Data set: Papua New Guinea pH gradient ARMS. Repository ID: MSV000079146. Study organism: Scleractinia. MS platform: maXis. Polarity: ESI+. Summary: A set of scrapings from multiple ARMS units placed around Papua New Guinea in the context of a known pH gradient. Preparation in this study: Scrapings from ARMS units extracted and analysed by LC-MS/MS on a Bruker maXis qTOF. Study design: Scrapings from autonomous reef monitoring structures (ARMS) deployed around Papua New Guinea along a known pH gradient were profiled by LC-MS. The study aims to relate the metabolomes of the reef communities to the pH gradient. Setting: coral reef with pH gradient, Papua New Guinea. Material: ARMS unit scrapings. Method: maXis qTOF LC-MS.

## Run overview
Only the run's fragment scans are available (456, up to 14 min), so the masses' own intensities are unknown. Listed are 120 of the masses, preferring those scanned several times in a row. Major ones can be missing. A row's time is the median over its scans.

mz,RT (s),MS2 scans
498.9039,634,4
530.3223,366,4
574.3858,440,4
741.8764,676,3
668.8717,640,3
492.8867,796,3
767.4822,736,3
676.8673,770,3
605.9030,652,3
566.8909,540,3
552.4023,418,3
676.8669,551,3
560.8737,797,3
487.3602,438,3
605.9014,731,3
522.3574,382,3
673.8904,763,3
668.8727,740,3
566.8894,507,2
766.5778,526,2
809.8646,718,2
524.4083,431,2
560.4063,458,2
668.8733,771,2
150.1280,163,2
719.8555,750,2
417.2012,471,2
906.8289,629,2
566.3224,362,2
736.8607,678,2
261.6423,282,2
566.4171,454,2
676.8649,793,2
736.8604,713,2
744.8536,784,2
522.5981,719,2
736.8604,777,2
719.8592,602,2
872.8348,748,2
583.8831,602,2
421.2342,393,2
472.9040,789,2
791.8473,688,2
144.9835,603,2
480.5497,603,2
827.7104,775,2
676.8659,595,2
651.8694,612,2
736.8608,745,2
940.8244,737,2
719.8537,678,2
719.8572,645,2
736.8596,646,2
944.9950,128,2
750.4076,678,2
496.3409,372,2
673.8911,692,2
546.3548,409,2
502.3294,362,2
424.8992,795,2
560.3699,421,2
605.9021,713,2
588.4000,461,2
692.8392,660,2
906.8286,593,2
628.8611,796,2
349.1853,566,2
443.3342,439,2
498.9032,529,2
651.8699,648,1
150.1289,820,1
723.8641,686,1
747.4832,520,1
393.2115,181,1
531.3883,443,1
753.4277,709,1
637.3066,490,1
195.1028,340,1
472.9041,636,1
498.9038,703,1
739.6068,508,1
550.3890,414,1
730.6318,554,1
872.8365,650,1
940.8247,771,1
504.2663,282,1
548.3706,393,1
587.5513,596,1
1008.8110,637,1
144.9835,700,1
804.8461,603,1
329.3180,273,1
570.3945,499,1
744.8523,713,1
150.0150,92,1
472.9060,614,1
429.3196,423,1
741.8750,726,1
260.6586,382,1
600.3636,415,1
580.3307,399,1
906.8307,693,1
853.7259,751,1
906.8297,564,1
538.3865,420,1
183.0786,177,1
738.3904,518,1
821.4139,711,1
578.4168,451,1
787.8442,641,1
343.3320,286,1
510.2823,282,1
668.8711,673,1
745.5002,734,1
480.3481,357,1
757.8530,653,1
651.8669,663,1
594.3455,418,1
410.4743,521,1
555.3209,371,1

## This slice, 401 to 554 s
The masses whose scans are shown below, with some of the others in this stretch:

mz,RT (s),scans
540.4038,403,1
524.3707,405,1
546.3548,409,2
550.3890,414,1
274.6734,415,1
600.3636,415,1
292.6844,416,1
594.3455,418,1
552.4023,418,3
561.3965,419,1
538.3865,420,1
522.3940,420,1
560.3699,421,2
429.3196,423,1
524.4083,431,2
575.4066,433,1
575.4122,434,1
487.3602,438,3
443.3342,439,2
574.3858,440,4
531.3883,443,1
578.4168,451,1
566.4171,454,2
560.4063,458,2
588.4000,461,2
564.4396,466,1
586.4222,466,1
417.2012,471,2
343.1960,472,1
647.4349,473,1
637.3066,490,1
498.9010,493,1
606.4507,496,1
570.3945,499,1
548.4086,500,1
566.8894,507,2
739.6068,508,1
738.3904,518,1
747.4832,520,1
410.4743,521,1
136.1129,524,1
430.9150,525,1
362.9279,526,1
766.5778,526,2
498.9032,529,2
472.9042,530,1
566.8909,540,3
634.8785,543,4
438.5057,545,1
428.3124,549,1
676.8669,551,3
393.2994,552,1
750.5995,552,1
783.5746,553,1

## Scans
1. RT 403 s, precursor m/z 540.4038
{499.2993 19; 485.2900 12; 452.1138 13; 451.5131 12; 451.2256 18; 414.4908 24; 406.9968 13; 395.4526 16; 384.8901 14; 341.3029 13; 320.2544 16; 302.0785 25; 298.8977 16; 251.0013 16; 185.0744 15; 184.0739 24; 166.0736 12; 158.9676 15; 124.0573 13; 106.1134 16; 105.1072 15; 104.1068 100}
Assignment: Ion formula C27H59NO7P+; adduct and structure open. A better scan would help confirm this. Much of the strong signal is not assigned to this ion.

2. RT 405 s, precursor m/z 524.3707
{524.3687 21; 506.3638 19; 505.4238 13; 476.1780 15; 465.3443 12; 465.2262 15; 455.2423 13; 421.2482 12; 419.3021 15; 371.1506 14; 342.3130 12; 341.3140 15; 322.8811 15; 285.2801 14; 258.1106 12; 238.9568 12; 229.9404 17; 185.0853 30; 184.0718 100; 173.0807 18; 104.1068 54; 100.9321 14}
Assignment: Ion formula C26H55NO7P+; adduct and structure open.

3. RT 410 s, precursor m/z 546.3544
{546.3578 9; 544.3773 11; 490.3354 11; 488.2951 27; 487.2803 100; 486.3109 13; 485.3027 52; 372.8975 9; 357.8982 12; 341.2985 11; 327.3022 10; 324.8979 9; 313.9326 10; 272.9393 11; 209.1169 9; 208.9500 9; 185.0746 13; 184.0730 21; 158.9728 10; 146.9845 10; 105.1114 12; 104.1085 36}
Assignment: Tentatively the lipid LPC 18:0 or its isomer PC O-18:0 (C26H54NO7P, [M+Na]+).
Annotated peaks: 546.3578 C26H54NNaO7P+ (precursor) | 487.2803 C23H45NaO7P+ loss of C3H9N | 485.3027 C24H47NaO6P+ loss of C2H7NO | 209.1169 C12H17O3+ | 146.9845 C4H4O4P+ | 104.1085 C5H14NO+

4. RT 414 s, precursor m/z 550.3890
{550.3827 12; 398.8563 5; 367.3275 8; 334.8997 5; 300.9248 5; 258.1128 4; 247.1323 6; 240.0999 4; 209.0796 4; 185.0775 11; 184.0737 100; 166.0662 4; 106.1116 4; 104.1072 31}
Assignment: Ion C28H57NO7P+, likely [M+H]+ of C28H56NO7P; structure open.
Annotated peaks: 550.3827 C28H57NO7P+ (precursor) | 247.1323 C15H19O3+ | 209.0796 C11H13O4+ | 166.0662 C12H8N+ | 104.1072 C5H14NO+

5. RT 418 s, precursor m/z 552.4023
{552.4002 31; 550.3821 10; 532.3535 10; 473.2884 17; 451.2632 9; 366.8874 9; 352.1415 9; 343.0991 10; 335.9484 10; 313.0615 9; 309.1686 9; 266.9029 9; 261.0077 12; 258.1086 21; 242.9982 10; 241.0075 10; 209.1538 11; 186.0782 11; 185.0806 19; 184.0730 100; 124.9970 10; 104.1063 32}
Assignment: Tentatively the lipid LPC 20:0 (C28H58NO7P, [M+H]+).
Annotated peaks: 552.4002 C28H59NO7P+ (precursor) | 209.1538 C13H21O2+ | 185.0806 C9H13O4+ | 104.1063 C5H14NO+

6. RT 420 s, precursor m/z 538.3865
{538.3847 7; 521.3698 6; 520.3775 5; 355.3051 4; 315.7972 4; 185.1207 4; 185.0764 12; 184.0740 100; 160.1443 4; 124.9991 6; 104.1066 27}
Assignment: Probably LPC 19:0, C27H56NO7P, as [M+H]+.
Annotated peaks: 538.3847 C27H57NO7P+ (precursor) | 520.3775 C27H55NO6P+ loss of H2O | 124.9991 C2H6O4P+ | 104.1066 C5H14NO+

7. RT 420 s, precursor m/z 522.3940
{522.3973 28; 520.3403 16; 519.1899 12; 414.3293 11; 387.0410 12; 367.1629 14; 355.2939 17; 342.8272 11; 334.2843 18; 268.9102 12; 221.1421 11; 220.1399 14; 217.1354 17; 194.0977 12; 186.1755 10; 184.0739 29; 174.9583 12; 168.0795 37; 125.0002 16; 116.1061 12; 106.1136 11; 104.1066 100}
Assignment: Ion formula C27H57NO6P+; adduct and structure open. A better scan would help confirm this.
Annotated peaks: 125.0002 C2H6O4P+ | 116.1061 C6H14NO+ | 104.1066 C5H14NO+

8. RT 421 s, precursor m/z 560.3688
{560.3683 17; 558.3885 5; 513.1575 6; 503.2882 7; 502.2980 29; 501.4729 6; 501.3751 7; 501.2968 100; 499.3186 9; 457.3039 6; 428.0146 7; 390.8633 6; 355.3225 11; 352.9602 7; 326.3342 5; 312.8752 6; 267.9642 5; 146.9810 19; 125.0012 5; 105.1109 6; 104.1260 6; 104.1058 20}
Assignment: Comes out with scan 6, and together they fit one molecule, C27H56NO7P, as [M+H]+ there and [M+Na]+ here. Tentatively the lipid LPC 19:0 (C27H56NO7P, [M+Na]+).
Annotated peaks: 560.3683 C27H56NNaO7P+ (precursor) | 501.2968 C24H47NaO7P+ loss of C3H9N | 499.3186 C25H49NaO6P+ loss of C2H7NO | 146.9810 C2H5NaO4P+ | 104.1058 C5H14NO+

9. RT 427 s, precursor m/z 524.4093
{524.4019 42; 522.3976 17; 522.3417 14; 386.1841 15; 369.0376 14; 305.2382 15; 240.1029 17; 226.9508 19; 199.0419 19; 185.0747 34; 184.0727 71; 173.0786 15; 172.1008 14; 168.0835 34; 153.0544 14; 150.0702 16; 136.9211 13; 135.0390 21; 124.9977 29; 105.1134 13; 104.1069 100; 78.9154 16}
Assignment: Ion C27H59NO6P+, likely [M+H]+ of C27H58NO6P; structure open.

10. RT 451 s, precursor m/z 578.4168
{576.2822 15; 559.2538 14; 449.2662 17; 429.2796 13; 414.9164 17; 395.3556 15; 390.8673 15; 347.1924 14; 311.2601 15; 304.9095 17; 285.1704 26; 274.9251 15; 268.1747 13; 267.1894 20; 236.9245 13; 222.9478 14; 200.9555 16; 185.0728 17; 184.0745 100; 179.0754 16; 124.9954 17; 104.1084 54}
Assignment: Probably LPC 22:1, C30H60NO7P, as [M+H]+.

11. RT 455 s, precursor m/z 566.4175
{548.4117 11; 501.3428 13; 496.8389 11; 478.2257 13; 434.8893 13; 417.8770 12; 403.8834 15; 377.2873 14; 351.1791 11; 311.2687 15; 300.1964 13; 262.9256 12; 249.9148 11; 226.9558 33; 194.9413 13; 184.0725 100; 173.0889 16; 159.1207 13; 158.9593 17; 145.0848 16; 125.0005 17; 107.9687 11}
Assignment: Tentatively the lipid LPC 21:0 or its isomer PC O-21:0 (C29H60NO7P, [M+H]+).

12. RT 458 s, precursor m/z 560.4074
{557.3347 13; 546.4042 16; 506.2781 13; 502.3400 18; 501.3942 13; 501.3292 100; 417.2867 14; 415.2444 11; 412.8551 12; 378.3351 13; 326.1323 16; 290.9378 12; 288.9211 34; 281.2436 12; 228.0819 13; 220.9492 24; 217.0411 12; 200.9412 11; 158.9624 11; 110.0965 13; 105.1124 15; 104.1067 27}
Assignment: Ion formula C28H60NNaO6P+; adduct and structure open. A better scan would help confirm this.

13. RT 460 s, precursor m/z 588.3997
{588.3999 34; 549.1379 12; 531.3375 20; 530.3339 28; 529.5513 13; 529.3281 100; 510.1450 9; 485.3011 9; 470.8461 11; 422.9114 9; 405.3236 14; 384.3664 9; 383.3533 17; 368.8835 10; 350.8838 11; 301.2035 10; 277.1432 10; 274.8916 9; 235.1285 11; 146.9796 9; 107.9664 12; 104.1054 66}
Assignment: Tentatively the lipid LPC 21:0 (C29H60NO7P, [M+Na]+).
Annotated peaks: 588.3999 C29H60NNaO7P+ (precursor) | 531.3375 C26H53NaO7P+ loss of C3H7N | 529.3281 C26H51NaO7P+ loss of C3H9N | 485.3011 C24H47NaO6P+ | 383.3533 C24H47O3+ | 104.1054 C5H14NO+

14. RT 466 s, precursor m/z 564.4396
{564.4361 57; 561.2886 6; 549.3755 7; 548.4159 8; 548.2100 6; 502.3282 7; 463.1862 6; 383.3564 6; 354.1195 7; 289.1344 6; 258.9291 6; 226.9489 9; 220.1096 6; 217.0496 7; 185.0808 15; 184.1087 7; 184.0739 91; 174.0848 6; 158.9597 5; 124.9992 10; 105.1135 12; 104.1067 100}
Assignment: Probably LPC O-22:1, C30H62NO6P, as [M+H]+.
Annotated peaks: 564.4361 C30H63NO6P+ (precursor) | 184.1087 C6H19NO3P+ | 124.9992 C2H6O4P+ | 104.1067 C5H14NO+

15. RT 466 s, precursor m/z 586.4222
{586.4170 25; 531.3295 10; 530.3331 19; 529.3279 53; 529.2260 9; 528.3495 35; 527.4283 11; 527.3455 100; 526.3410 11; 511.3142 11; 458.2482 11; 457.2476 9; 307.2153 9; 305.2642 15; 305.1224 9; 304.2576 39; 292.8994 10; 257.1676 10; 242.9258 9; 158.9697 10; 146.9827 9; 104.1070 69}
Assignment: Elutes with scan 14, and together they fit one molecule, C30H62NO6P, as [M+H]+ there and [M+Na]+ here. Tentatively the lipid LPC O-22:1 (C30H62NO6P, [M+Na]+).
Annotated peaks: 586.4170 C30H62NNaO6P+ (precursor) | 527.3455 C27H53NaO6P+ loss of C3H9N | 304.2576 C18H35NNaO+ | 104.1070 C5H14NO+

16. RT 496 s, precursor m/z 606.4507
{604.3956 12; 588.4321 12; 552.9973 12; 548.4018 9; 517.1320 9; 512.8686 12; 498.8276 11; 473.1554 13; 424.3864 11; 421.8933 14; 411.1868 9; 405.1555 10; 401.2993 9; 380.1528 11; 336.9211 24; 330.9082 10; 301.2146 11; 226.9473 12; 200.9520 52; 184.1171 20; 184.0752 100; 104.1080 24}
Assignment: Ion C32H65NO7P+, likely [M+H]+ of C32H64NO7P; structure open. Much of the strong signal is not assigned to this ion.

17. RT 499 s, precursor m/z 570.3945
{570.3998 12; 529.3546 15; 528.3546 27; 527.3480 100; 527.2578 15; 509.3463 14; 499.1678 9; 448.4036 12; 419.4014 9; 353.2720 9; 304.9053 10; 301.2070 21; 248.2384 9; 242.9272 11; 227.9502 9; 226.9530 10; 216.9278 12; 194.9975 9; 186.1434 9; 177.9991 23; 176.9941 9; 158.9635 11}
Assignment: Tentatively the lipid LPE O-24:2 (C29H58NO6P, [M+Na]+). Another ion of the same compound would help confirm this.
Annotated peaks: 527.3480 C27H53NaO6P+ loss of C2H5N | 248.2384 C17H30N+

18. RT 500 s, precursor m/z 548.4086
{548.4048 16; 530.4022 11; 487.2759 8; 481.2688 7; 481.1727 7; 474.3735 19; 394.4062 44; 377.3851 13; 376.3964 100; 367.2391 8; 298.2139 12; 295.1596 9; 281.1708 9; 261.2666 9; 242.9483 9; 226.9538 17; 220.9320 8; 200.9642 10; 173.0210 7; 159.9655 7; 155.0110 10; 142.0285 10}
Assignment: Comes out with scan 17, and the two masses fit one molecule, C29H58NO6P, as [M+Na]+ there and [M+H]+ here. Probably LPE O-24:2, C29H58NO6P, as [M+H]+.
Annotated peaks: 548.4048 C29H59NO6P+ (precursor) | 394.4062 C26H52NO+ | 376.3964 C26H50N+

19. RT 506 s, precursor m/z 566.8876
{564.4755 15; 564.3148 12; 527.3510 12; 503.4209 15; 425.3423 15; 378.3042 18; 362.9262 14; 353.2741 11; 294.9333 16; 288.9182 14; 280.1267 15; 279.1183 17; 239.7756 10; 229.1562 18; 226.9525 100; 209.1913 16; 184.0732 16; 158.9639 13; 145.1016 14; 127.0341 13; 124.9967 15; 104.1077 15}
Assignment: Likely salt cluster ion. A better scan would help confirm this.

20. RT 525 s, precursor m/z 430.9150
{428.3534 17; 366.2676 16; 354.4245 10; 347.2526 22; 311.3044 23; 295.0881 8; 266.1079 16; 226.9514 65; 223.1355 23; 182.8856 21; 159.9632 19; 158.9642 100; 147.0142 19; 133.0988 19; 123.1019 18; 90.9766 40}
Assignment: Likely salt cluster ion. A better scan would help confirm this.

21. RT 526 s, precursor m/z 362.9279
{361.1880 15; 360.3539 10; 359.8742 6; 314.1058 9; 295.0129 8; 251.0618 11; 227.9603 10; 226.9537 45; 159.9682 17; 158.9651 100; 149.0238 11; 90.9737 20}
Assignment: Likely salt cluster ion.

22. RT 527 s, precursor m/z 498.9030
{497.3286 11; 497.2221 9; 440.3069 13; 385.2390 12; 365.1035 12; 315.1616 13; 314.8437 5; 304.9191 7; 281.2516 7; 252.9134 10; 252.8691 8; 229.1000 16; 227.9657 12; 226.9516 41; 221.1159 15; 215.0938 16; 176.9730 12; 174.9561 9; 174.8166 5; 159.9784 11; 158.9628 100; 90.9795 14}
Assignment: Likely salt cluster ion. A better scan would help confirm this.

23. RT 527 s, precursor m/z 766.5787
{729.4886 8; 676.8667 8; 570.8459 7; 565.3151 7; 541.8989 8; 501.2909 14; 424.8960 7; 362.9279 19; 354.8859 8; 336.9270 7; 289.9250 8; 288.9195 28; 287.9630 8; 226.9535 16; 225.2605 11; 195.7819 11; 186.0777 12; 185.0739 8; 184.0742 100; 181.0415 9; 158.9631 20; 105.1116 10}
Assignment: Best ion formula, uncertain: C44H81NO7P+.

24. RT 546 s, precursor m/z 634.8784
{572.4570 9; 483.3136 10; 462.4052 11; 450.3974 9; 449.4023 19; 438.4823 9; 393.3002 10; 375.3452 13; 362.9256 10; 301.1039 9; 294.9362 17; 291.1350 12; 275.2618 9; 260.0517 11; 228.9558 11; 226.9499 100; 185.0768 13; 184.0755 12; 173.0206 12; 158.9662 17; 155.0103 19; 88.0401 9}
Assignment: Likely salt cluster ion. A better scan would help confirm this.

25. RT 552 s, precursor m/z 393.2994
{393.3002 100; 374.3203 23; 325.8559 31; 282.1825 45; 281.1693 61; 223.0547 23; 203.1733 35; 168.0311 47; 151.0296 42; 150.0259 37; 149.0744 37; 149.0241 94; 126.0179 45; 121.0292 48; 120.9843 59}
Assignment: Ion formula C22H42NaO4+; adduct and structure open.

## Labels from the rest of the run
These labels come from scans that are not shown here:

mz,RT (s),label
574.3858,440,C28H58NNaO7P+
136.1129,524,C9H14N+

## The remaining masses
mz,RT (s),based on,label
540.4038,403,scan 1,probably C27H59NO7P+ (the spectrum may be mixed)
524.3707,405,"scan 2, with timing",probably [M+H]+ of the molecule that gives 546.3548 (tentatively LPC 18:0 or its isomer PC O-18:0)
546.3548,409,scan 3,"tentatively LPC 18:0 or its isomer PC O-18:0, C26H54NO7P [M+Na]+"
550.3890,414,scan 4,probably C28H56NO7P [M+H]+
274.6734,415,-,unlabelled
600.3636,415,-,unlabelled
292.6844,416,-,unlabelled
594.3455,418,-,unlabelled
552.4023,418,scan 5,"tentatively LPC 20:0, C28H58NO7P [M+H]+"
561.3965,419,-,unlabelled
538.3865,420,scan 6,"likely LPC 19:0, C27H56NO7P [M+H]+"
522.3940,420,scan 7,probably C27H57NO6P+
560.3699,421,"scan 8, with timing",probably [M+Na]+ of the molecule that gives 538.3865 (likely LPC 19:0)
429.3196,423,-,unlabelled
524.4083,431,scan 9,probably C27H58NO6P [M+H]+
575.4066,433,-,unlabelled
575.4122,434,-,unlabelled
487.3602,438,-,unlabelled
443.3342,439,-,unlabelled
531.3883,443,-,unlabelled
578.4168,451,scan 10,"likely LPC 22:1, C30H60NO7P [M+H]+"
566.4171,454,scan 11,"tentatively LPC 21:0 or its isomer PC O-21:0, C29H60NO7P [M+H]+"
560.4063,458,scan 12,probably C28H60NNaO6P+
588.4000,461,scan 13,"tentatively LPC 21:0, C29H60NO7P [M+Na]+"
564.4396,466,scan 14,"likely LPC O-22:1, C30H62NO6P [M+H]+"
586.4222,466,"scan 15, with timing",probably [M+Na]+ of the molecule that gives 564.4396 (likely LPC O-22:1)
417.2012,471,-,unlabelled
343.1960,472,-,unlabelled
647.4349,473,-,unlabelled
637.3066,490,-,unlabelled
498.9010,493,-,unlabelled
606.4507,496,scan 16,probably C32H64NO7P [M+H]+ (the spectrum may be mixed)
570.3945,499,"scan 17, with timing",probably [M+Na]+ of the molecule that gives 548.4086 (likely LPE O-24:2)
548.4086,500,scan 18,"likely LPE O-24:2, C29H58NO6P [M+H]+"
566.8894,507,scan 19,probably a salt cluster ion
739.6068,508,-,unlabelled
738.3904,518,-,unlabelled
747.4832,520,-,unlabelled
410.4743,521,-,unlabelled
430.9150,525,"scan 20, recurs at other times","probably a salt cluster ion (perhaps background, or a peak's tail)"
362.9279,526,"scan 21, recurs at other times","probably a salt cluster ion (perhaps background, or a peak's tail)"
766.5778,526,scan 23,tentatively C44H81NO7P+
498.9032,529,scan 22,probably a salt cluster ion
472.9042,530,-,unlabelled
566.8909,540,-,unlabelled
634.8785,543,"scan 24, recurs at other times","probably a salt cluster ion (perhaps background, or a peak's tail)"
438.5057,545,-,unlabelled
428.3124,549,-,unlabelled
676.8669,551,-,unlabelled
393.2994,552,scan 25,probably C22H42NaO4+
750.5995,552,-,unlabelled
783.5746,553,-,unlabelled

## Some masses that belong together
- At 409 s, 2 masses probably come from one molecule, tentatively LPC 18:0 or its isomer PC O-18:0 (C26H54NO7P): 546.3548 [M+Na]+ and 524.3707 [M+H]+.
- At 420 s, 2 masses probably come from one molecule, likely LPC 19:0 (C27H56NO7P): 538.3865 [M+H]+ and 560.3699 [M+Na]+.
- At 466 s, 2 masses probably come from one molecule, likely LPC O-22:1 (C30H62NO6P): 564.4396 [M+H]+ and 586.4222 [M+Na]+.
- At 500 s, 2 masses probably come from one molecule, likely LPE O-24:2 (C29H58NO6P): 548.4086 [M+H]+ and 570.3945 [M+Na]+.